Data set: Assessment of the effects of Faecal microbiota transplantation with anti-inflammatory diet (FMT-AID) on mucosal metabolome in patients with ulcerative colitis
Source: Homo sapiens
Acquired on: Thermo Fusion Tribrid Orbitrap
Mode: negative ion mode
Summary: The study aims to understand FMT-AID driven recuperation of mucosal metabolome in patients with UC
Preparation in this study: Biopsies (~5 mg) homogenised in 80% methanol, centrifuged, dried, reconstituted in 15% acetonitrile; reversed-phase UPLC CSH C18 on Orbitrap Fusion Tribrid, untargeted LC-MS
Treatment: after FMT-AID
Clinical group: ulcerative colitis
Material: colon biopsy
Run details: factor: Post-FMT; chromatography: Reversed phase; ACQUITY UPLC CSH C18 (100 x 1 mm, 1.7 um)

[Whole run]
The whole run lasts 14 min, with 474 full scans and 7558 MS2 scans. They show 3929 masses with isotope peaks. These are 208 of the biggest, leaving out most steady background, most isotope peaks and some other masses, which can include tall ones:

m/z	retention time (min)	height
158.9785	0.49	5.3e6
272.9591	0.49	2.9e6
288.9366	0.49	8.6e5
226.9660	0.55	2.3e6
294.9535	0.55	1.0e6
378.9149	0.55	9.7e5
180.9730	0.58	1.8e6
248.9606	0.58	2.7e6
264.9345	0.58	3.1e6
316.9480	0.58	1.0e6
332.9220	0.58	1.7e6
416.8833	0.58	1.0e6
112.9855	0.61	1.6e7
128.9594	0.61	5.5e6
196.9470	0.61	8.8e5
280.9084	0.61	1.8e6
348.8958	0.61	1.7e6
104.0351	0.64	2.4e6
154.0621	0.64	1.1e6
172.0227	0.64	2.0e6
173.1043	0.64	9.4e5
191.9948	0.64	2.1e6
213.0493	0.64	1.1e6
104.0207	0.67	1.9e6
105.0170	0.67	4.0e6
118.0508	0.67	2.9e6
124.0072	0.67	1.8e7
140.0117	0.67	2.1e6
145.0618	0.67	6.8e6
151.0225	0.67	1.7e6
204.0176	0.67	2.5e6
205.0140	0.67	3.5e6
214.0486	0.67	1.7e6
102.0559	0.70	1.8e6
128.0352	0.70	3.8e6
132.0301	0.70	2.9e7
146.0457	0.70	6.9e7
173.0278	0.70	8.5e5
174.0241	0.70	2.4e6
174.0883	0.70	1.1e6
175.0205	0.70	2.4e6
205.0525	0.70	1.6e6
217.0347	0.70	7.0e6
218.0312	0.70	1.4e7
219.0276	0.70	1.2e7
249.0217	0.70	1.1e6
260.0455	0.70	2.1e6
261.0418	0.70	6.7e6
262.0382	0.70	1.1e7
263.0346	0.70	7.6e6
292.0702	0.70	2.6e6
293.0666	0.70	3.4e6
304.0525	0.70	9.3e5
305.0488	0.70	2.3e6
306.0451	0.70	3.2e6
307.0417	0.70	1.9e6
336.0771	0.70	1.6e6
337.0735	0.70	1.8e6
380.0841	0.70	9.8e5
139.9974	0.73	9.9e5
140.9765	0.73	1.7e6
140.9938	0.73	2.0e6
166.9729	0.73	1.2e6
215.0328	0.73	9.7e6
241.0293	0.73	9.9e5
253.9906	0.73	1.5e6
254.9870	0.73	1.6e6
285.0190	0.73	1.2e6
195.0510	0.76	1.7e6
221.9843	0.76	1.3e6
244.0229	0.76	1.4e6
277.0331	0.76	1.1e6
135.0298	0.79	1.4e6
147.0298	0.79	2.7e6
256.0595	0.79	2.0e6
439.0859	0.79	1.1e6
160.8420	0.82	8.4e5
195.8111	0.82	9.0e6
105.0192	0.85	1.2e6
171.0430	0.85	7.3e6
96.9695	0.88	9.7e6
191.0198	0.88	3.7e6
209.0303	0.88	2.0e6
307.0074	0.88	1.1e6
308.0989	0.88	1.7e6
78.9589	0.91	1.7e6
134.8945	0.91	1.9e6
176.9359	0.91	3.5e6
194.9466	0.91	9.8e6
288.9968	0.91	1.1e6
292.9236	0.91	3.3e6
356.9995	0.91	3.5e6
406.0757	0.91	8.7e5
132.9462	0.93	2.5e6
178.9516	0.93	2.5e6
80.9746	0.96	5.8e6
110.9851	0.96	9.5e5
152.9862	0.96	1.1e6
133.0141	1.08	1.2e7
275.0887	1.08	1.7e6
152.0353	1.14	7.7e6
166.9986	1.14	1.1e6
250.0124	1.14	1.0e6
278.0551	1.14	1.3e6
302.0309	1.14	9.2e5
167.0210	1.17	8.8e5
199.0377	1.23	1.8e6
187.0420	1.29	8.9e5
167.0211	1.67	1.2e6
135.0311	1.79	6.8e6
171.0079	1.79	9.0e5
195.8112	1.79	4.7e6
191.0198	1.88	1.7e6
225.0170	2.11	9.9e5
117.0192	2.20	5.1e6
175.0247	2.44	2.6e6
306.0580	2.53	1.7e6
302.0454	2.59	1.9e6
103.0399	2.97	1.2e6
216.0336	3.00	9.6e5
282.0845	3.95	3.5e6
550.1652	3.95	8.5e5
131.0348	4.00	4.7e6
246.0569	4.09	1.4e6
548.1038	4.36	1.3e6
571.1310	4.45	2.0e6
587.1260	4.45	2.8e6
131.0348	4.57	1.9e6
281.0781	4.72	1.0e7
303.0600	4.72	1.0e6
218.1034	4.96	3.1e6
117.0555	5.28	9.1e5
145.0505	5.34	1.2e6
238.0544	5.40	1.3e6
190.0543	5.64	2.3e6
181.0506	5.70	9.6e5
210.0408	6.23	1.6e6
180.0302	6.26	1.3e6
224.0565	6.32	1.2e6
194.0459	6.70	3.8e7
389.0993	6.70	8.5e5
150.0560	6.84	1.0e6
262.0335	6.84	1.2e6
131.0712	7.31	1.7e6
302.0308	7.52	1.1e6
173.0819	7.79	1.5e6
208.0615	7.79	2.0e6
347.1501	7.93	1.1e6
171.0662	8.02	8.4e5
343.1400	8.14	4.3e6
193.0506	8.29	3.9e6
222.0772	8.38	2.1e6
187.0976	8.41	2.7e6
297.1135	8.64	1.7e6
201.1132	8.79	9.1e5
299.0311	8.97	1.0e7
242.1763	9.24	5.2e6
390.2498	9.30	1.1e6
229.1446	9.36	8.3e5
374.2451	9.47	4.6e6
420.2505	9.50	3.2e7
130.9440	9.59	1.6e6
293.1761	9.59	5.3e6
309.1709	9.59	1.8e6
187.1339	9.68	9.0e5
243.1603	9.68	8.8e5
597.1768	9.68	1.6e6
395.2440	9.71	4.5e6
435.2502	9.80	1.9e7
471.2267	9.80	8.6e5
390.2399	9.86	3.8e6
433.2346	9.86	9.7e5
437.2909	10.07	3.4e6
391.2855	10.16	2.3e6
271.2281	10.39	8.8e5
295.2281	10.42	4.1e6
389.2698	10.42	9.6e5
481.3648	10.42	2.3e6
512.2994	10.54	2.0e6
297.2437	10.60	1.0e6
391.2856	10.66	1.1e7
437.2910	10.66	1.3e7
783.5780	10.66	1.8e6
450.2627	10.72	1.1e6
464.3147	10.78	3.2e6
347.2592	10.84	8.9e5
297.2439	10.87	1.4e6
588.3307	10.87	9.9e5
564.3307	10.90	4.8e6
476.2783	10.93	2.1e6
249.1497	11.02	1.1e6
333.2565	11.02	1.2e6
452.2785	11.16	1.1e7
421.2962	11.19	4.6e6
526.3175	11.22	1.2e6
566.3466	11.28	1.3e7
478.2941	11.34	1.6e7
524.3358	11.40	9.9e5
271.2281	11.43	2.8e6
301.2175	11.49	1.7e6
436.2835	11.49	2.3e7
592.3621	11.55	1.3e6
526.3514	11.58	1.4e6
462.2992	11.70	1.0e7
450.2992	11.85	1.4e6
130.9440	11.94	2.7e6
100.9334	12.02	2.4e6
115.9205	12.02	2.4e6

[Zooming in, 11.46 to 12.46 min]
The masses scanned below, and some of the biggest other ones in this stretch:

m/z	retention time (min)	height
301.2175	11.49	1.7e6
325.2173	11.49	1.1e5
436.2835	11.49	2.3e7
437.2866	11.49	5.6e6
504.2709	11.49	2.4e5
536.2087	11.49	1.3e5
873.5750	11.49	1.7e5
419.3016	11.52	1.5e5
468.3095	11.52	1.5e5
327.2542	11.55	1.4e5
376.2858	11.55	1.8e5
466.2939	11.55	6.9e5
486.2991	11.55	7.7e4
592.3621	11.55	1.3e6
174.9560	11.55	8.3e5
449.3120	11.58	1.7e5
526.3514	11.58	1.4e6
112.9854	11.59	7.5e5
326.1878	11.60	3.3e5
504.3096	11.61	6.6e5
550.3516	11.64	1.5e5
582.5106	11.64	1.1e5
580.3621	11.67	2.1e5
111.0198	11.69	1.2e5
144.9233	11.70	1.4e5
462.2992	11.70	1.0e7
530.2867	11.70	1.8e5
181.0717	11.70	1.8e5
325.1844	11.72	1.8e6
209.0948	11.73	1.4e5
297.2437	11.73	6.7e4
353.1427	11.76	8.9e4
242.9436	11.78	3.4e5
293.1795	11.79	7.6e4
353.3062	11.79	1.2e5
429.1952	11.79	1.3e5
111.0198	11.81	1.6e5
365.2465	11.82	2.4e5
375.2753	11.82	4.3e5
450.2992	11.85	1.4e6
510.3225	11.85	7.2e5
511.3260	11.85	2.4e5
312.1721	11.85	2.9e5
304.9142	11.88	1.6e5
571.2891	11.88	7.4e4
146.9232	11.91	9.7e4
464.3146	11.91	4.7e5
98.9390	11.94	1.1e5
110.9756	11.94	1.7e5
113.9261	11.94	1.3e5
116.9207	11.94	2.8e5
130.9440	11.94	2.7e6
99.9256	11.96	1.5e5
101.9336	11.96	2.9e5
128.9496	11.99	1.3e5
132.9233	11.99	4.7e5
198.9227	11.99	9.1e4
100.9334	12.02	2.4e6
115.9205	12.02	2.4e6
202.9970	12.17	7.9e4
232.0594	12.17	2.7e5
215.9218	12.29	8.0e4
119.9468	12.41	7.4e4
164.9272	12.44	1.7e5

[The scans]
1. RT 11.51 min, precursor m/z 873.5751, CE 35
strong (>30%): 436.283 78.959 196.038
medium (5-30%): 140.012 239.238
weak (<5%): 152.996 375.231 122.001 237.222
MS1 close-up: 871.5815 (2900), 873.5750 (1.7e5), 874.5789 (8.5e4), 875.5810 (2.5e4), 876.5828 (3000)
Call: Composition C42H87N2O12P2-; not identified further. Confidence 0.98. Class: Glycerophospholipids.
Assigned peaks: 436.283: C21H43NO6P-; 239.238: C16H31O-; 196.038: C5H11NO5P-; 140.012: C2H7NO4P-; 78.959: O3P-

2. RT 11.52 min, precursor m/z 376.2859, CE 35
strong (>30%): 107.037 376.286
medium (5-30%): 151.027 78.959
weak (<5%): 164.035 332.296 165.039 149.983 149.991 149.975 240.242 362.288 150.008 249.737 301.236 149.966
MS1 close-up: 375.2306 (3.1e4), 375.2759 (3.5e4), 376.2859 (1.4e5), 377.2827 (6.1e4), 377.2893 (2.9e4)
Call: Tentatively CCCCCCCCCCCCCCCCNc1cc(C(=O)O)ccc1O or a related isomer (C23H39NO3, [M-H]-). Confidence 0.69. Class: Benzene and substituted derivatives.
Assigned peaks: 376.286: C23H38NO3- precursor; 107.037: C6H5NO-•

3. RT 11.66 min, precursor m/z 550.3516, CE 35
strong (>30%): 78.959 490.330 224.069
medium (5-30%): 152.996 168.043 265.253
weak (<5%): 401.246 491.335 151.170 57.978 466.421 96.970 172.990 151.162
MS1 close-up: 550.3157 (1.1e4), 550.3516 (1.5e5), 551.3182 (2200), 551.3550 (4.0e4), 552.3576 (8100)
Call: Composition C27H53NO8P-; not identified further. Confidence 1.00. Class: Glycerophospholipids.
Assigned peaks: 490.330: C25H49NO6P- loss of C2H4O2; 401.246: C21H38O5P-; 265.253: C18H33O-; 224.069: C7H15NO5P-; 168.043: C4H11NO4P-; 152.996: C3H6O5P-; 78.959: O3P-

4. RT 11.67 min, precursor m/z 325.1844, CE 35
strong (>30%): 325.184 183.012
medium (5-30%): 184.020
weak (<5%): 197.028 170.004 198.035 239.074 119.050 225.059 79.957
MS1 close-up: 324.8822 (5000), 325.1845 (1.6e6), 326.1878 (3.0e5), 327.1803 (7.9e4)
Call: Tentatively 4-dodecan-6-ylbenzenesulfonic acid, CCCCCCC(CCCCC)c1ccc(S(=O)(=O)O)cc1 or a related isomer (C18H30O3S, [M-H]-). Confidence 0.52. Class: Benzene and substituted derivatives.
Assigned peaks: 325.184: C18H29O3S- precursor; 197.028: C9H9O3S-; 184.020: C8H8O3S-•; 183.012: C8H7O3S-

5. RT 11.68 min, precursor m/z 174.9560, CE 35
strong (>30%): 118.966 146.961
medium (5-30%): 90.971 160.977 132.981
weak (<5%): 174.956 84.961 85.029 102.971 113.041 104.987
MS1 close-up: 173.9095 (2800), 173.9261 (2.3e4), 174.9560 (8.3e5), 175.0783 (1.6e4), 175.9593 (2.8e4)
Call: Reads as calcium adduct ion (CaC3H3O6-). Confidence 0.89.

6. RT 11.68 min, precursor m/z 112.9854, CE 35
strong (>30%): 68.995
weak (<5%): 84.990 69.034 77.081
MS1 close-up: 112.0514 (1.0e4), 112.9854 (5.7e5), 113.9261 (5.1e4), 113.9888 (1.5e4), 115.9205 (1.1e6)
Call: [M-H]- of C2HF3O2, probably Trifluoroacetic acid, O=C(O)C(F)(F)F. Confidence 0.81. Class: Carboxylic acids and derivatives.
Structure candidates for C2HF3O2 [M-H]-, most likely first: Trifluoroacetic acid, O=C(O)C(F)(F)F, p=0.81; not listed, p=0.19
Assigned peaks: 68.995: CF3- loss of CO2

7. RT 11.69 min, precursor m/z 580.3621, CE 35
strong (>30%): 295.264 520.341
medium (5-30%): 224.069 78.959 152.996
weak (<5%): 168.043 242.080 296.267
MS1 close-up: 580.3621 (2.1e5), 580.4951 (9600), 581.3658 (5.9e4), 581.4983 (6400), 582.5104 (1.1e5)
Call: Fragments are those of a lysophosphatidylcholine. Mass fits LPC 19:1, C27H54NO7P, as [M+HCOO]-. Double-bond position and branching are not determined.
Assigned peaks: 520.341: C26H51NO7P- loss of C2H4O2; 295.264: C19H35O2-; 224.069: C7H15NO5P-; 152.996: C3H6O5P-; 78.959: O3P-

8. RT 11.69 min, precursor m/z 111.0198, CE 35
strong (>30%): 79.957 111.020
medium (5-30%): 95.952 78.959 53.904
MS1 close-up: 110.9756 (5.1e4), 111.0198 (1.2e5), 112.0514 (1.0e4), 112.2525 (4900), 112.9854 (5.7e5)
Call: Reads as inorganic or metal-containing ion. Confidence 0.80.

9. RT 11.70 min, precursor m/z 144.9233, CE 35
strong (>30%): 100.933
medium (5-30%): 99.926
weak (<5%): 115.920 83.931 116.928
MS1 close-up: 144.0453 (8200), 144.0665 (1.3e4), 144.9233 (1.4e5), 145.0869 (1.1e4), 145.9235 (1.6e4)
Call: Reads as inorganic or metal-containing ion. Confidence 0.80.

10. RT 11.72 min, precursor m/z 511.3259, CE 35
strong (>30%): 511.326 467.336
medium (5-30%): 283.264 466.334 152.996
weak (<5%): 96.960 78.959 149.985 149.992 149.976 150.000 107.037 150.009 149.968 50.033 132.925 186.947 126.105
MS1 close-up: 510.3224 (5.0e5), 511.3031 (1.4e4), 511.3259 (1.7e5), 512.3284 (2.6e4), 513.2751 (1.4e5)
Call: Composition C31H44NO5-; not identified further. The selected precursor is its M+1 isotope peak.

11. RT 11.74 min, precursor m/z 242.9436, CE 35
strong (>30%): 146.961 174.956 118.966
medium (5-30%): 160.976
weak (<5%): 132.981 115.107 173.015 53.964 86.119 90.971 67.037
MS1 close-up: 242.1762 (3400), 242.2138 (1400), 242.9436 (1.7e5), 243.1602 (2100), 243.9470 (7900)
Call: Reads as inorganic or metal-containing ion. Confidence 0.80.

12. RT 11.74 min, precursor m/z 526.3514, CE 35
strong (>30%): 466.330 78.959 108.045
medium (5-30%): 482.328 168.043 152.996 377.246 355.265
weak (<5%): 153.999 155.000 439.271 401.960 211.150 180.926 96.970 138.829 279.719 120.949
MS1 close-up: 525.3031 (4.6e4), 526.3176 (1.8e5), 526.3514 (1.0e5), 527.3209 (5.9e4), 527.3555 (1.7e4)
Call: A weak lead: LPC O-16:0, C24H52NO6P, [M+HCOO]-. Confidence 0.53. The spectrum may be mixed.
Assigned peaks: 466.330: C23H49NO6P- loss of C2H4O2; 377.246: C19H38O5P-; 168.043: C4H11NO4P-; 152.996: C3H6O5P-; 108.045: C6H6NO-; 78.959: O3P-

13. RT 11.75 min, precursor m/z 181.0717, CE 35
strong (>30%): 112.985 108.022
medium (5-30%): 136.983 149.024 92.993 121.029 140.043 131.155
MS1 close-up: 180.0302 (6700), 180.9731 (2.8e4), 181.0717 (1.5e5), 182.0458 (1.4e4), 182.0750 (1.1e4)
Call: Tentative composition C6H13O6-. Some main peaks are unassigned, so the spectrum may be mixed.

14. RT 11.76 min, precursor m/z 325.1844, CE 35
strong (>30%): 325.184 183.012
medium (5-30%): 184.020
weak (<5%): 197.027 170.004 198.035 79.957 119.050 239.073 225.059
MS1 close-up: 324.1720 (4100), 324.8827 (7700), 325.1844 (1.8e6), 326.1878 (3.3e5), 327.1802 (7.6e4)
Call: Tentatively 4-dodecan-6-ylbenzenesulfonic acid, CCCCCCC(CCCCC)c1ccc(S(=O)(=O)O)cc1 or a related isomer (C18H30O3S, [M-H]-). Confidence 0.52. Class: Benzene and substituted derivatives.
Assigned peaks: 325.184: C18H29O3S- precursor; 197.027: C9H9O3S-; 184.020: C8H8O3S-•; 183.012: C8H7O3S-

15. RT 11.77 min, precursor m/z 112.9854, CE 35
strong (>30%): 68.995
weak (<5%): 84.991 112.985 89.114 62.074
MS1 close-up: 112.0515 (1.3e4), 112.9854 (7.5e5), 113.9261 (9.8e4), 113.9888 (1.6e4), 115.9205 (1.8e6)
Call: [M-H]- of C2HF3O2; best candidate, uncertain: Trifluoroacetic acid, O=C(O)C(F)(F)F. Confidence 0.60.
Structure candidates for C2HF3O2 [M-H]-, most likely first: Trifluoroacetic acid, O=C(O)C(F)(F)F, p=0.60; not listed, p=0.40
Assigned peaks: 112.985: C2F3O2- precursor; 68.995: CF3- loss of CO2

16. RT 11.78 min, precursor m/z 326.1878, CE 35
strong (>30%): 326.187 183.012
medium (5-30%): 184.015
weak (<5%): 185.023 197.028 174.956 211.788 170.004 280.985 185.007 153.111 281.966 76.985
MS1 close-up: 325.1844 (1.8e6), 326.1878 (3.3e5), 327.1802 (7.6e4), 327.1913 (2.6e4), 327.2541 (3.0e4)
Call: Tentatively 4-dodecan-6-ylbenzenesulfonic acid, CCCCCCC(CCCCC)c1ccc(S(=O)(=O)O)cc1 or a related isomer (C18H30O3S, [M-H]-). Confidence 0.51. Class: Benzene and substituted derivatives. The selected precursor is its M+1 isotope peak.

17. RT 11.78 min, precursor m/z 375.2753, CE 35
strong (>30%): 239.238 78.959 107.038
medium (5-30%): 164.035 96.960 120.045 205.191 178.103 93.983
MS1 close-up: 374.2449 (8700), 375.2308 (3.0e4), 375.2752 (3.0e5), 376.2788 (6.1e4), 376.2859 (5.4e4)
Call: Tentative composition C20H39O6-. Some main peaks are unassigned, so the spectrum may be mixed.

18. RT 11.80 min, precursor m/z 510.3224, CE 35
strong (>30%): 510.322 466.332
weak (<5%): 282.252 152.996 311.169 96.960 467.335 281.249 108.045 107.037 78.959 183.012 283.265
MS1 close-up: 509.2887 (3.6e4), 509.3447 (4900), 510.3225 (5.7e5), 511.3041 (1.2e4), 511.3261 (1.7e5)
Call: Likely formula C31H45NO5 ([M-H]-, ion C31H44NO5-). Confidence 0.91. Class: Steroids and steroid derivatives.
Structure candidates for C31H45NO5 [M-H]-, most likely first: CC(CCC(=O)O)C1CCC2C3CCC4CC(Nc5c(O)cccc5C(=O)O)CCC4(C)C3CCC12C, p=0.20; CC(CCC(=O)Nc1ccc(O)c(C(=O)O)c1)C1CCC2C3CCC4CC(O)CCC4(C)C3CCC12C (in silico), p=0.10; CC(CCC(=O)O)C1CCC2C3CCC4CC(Nc5cc(C(=O)O)ccc5O)CCC4(C)C3CCC12C, p=0.07; not listed, p=0.63
Assigned peaks: 510.322: C31H44NO5- precursor; 466.332: C30H44NO3- loss of CO2

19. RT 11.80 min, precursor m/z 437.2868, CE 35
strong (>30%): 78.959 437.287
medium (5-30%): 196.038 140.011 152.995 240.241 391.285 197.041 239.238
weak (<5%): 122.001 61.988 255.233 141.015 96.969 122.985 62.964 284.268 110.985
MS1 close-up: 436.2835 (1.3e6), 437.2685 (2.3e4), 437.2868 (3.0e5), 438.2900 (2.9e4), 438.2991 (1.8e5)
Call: Composition C21H43NO6P-; not identified further. Confidence 0.98. Class: Glycerophospholipids. The selected precursor is its M+1 isotope peak.

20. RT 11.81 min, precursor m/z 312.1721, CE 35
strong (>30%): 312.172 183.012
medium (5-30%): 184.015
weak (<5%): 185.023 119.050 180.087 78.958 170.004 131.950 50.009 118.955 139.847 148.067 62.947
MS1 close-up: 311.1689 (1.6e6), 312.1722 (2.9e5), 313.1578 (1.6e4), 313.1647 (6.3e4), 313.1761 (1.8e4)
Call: Likely formula C17H28O3S ([M-H]-, ion C17H27O3S-). Confidence 0.93. Class: Benzene and substituted derivatives. The selected precursor is its M+1 isotope peak.

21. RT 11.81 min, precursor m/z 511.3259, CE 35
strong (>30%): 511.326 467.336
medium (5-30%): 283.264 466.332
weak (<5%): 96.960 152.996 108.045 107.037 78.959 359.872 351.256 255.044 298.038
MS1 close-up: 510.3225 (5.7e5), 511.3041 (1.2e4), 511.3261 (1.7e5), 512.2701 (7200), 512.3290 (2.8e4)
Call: Composition C31H44NO5-; not identified further. The selected precursor is its M+1 isotope peak.

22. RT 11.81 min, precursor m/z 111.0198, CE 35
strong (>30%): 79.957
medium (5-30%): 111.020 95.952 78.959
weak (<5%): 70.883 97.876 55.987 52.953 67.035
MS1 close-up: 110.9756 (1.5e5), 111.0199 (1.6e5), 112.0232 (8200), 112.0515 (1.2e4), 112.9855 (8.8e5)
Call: Reads as inorganic or metal-containing ion. Confidence 0.80. The spectrum may be mixed.

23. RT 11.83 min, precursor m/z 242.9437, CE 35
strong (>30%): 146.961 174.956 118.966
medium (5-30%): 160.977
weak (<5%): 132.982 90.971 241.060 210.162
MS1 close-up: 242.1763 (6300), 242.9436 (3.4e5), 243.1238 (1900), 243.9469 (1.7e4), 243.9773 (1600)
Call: Reads as inorganic or metal-containing ion. Confidence 0.80.

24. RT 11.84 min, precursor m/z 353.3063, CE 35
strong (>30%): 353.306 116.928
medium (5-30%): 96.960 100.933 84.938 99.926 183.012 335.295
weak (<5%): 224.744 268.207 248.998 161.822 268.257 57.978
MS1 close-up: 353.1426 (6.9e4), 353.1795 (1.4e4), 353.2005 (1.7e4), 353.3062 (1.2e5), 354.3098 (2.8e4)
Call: Tentative composition C22H41O3-. Some main peaks are unassigned, so the spectrum may be mixed.

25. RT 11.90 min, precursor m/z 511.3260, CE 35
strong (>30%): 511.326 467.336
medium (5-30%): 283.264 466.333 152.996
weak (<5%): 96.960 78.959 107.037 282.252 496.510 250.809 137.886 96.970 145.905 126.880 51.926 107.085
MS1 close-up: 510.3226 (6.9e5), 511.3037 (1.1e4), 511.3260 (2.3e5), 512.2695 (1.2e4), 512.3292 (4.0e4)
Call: Composition C31H44NO5-; not identified further. The selected precursor is its M+1 isotope peak.

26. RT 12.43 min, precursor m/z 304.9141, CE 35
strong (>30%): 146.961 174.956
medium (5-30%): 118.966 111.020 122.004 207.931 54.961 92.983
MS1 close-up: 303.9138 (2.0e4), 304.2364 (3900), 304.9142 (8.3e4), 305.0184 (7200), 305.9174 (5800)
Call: Reads as inorganic or metal-containing ion. Confidence 0.80.

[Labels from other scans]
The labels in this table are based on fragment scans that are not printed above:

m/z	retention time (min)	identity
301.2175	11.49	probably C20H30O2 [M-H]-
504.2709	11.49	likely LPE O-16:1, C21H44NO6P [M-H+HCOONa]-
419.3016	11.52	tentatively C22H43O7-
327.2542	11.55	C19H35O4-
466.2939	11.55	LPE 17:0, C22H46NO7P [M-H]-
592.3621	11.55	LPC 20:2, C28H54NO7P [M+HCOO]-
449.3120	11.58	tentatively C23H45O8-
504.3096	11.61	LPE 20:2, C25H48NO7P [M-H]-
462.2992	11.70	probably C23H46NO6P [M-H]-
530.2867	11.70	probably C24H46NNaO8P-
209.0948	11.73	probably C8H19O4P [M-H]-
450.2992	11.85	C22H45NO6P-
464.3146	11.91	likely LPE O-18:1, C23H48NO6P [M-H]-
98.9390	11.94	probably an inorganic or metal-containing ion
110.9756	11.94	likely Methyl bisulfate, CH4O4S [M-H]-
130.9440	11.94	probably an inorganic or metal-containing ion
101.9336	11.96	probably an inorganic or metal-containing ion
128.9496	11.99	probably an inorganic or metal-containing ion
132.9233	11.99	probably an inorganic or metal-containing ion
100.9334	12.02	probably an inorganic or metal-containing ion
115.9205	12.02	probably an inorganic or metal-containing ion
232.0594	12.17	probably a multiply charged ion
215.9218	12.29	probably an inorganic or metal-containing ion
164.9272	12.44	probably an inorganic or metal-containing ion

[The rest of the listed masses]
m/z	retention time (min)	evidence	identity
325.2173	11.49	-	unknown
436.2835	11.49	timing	probably [M-H]- of the molecule that gives 504.2709 (likely LPE O-16:1)
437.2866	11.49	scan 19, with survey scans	probably an isotope peak of 436.2835
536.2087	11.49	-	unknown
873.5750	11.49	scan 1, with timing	probably [2M-H]- of the molecule that gives 504.2709 (likely LPE O-16:1)
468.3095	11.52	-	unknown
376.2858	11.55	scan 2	tentatively CCCCCCCCCCCCCCCCNc1cc(C(=O)O)ccc1O or an isomer, C23H39NO3 [M-H]-
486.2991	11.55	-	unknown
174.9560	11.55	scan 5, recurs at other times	probably a calcium adduct ion (perhaps background, or a peak's tail)
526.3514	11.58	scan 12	tentatively LPC O-16:0, C24H52NO6P [M+HCOO]- (the spectrum may be mixed)
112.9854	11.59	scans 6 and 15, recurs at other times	likely Trifluoroacetic acid, C2HF3O2 [M-H]-, usually a lab contaminant (perhaps background, or a peak's tail)
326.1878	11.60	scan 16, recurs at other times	perhaps an isotope peak of C18H29O3S- (perhaps background, or a peak's tail)
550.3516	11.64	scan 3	C27H53NO8P-
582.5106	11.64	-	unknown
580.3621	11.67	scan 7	LPC 19:1, C27H54NO7P [M+HCOO]-
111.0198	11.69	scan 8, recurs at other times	probably an inorganic or metal-containing ion (perhaps background, or a peak's tail)
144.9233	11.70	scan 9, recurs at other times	probably an inorganic or metal-containing ion (perhaps background, or a peak's tail)
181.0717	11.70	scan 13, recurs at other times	tentatively C6H13O6- (the spectrum may be mixed) (perhaps background, or a peak's tail)
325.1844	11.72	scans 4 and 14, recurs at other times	tentatively 4-dodecan-6-ylbenzenesulfonic acid or an isomer, C18H30O3S [M-H]-, usually a lab contaminant (perhaps background, or a peak's tail)
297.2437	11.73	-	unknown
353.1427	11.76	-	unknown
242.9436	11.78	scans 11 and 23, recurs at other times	probably an inorganic or metal-containing ion (perhaps background, or a peak's tail)
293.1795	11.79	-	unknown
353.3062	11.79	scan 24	tentatively C22H41O3- (the spectrum may be mixed)
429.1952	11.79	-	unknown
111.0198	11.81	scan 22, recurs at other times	probably an inorganic or metal-containing ion (perhaps background, or a peak's tail)
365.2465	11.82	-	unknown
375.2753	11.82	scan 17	tentatively C20H39O6- (the spectrum may be mixed)
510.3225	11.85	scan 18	probably C31H45NO5 [M-H]-
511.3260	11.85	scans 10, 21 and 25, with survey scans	probably an isotope peak of 510.3225
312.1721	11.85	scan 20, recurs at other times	perhaps an isotope peak of C17H27O3S- (perhaps background, or a peak's tail)
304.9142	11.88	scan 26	probably an inorganic or metal-containing ion
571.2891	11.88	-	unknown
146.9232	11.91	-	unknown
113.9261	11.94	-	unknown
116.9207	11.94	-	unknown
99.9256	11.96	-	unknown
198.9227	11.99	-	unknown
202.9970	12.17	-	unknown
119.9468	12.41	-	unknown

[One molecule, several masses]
- At 11.49 min, 3 masses probably come from one molecule, likely LPE O-16:1 (C21H44NO6P): 504.2709 [M-H+HCOONa]-, 436.2835 [M-H]- and 873.5750 [2M-H]-.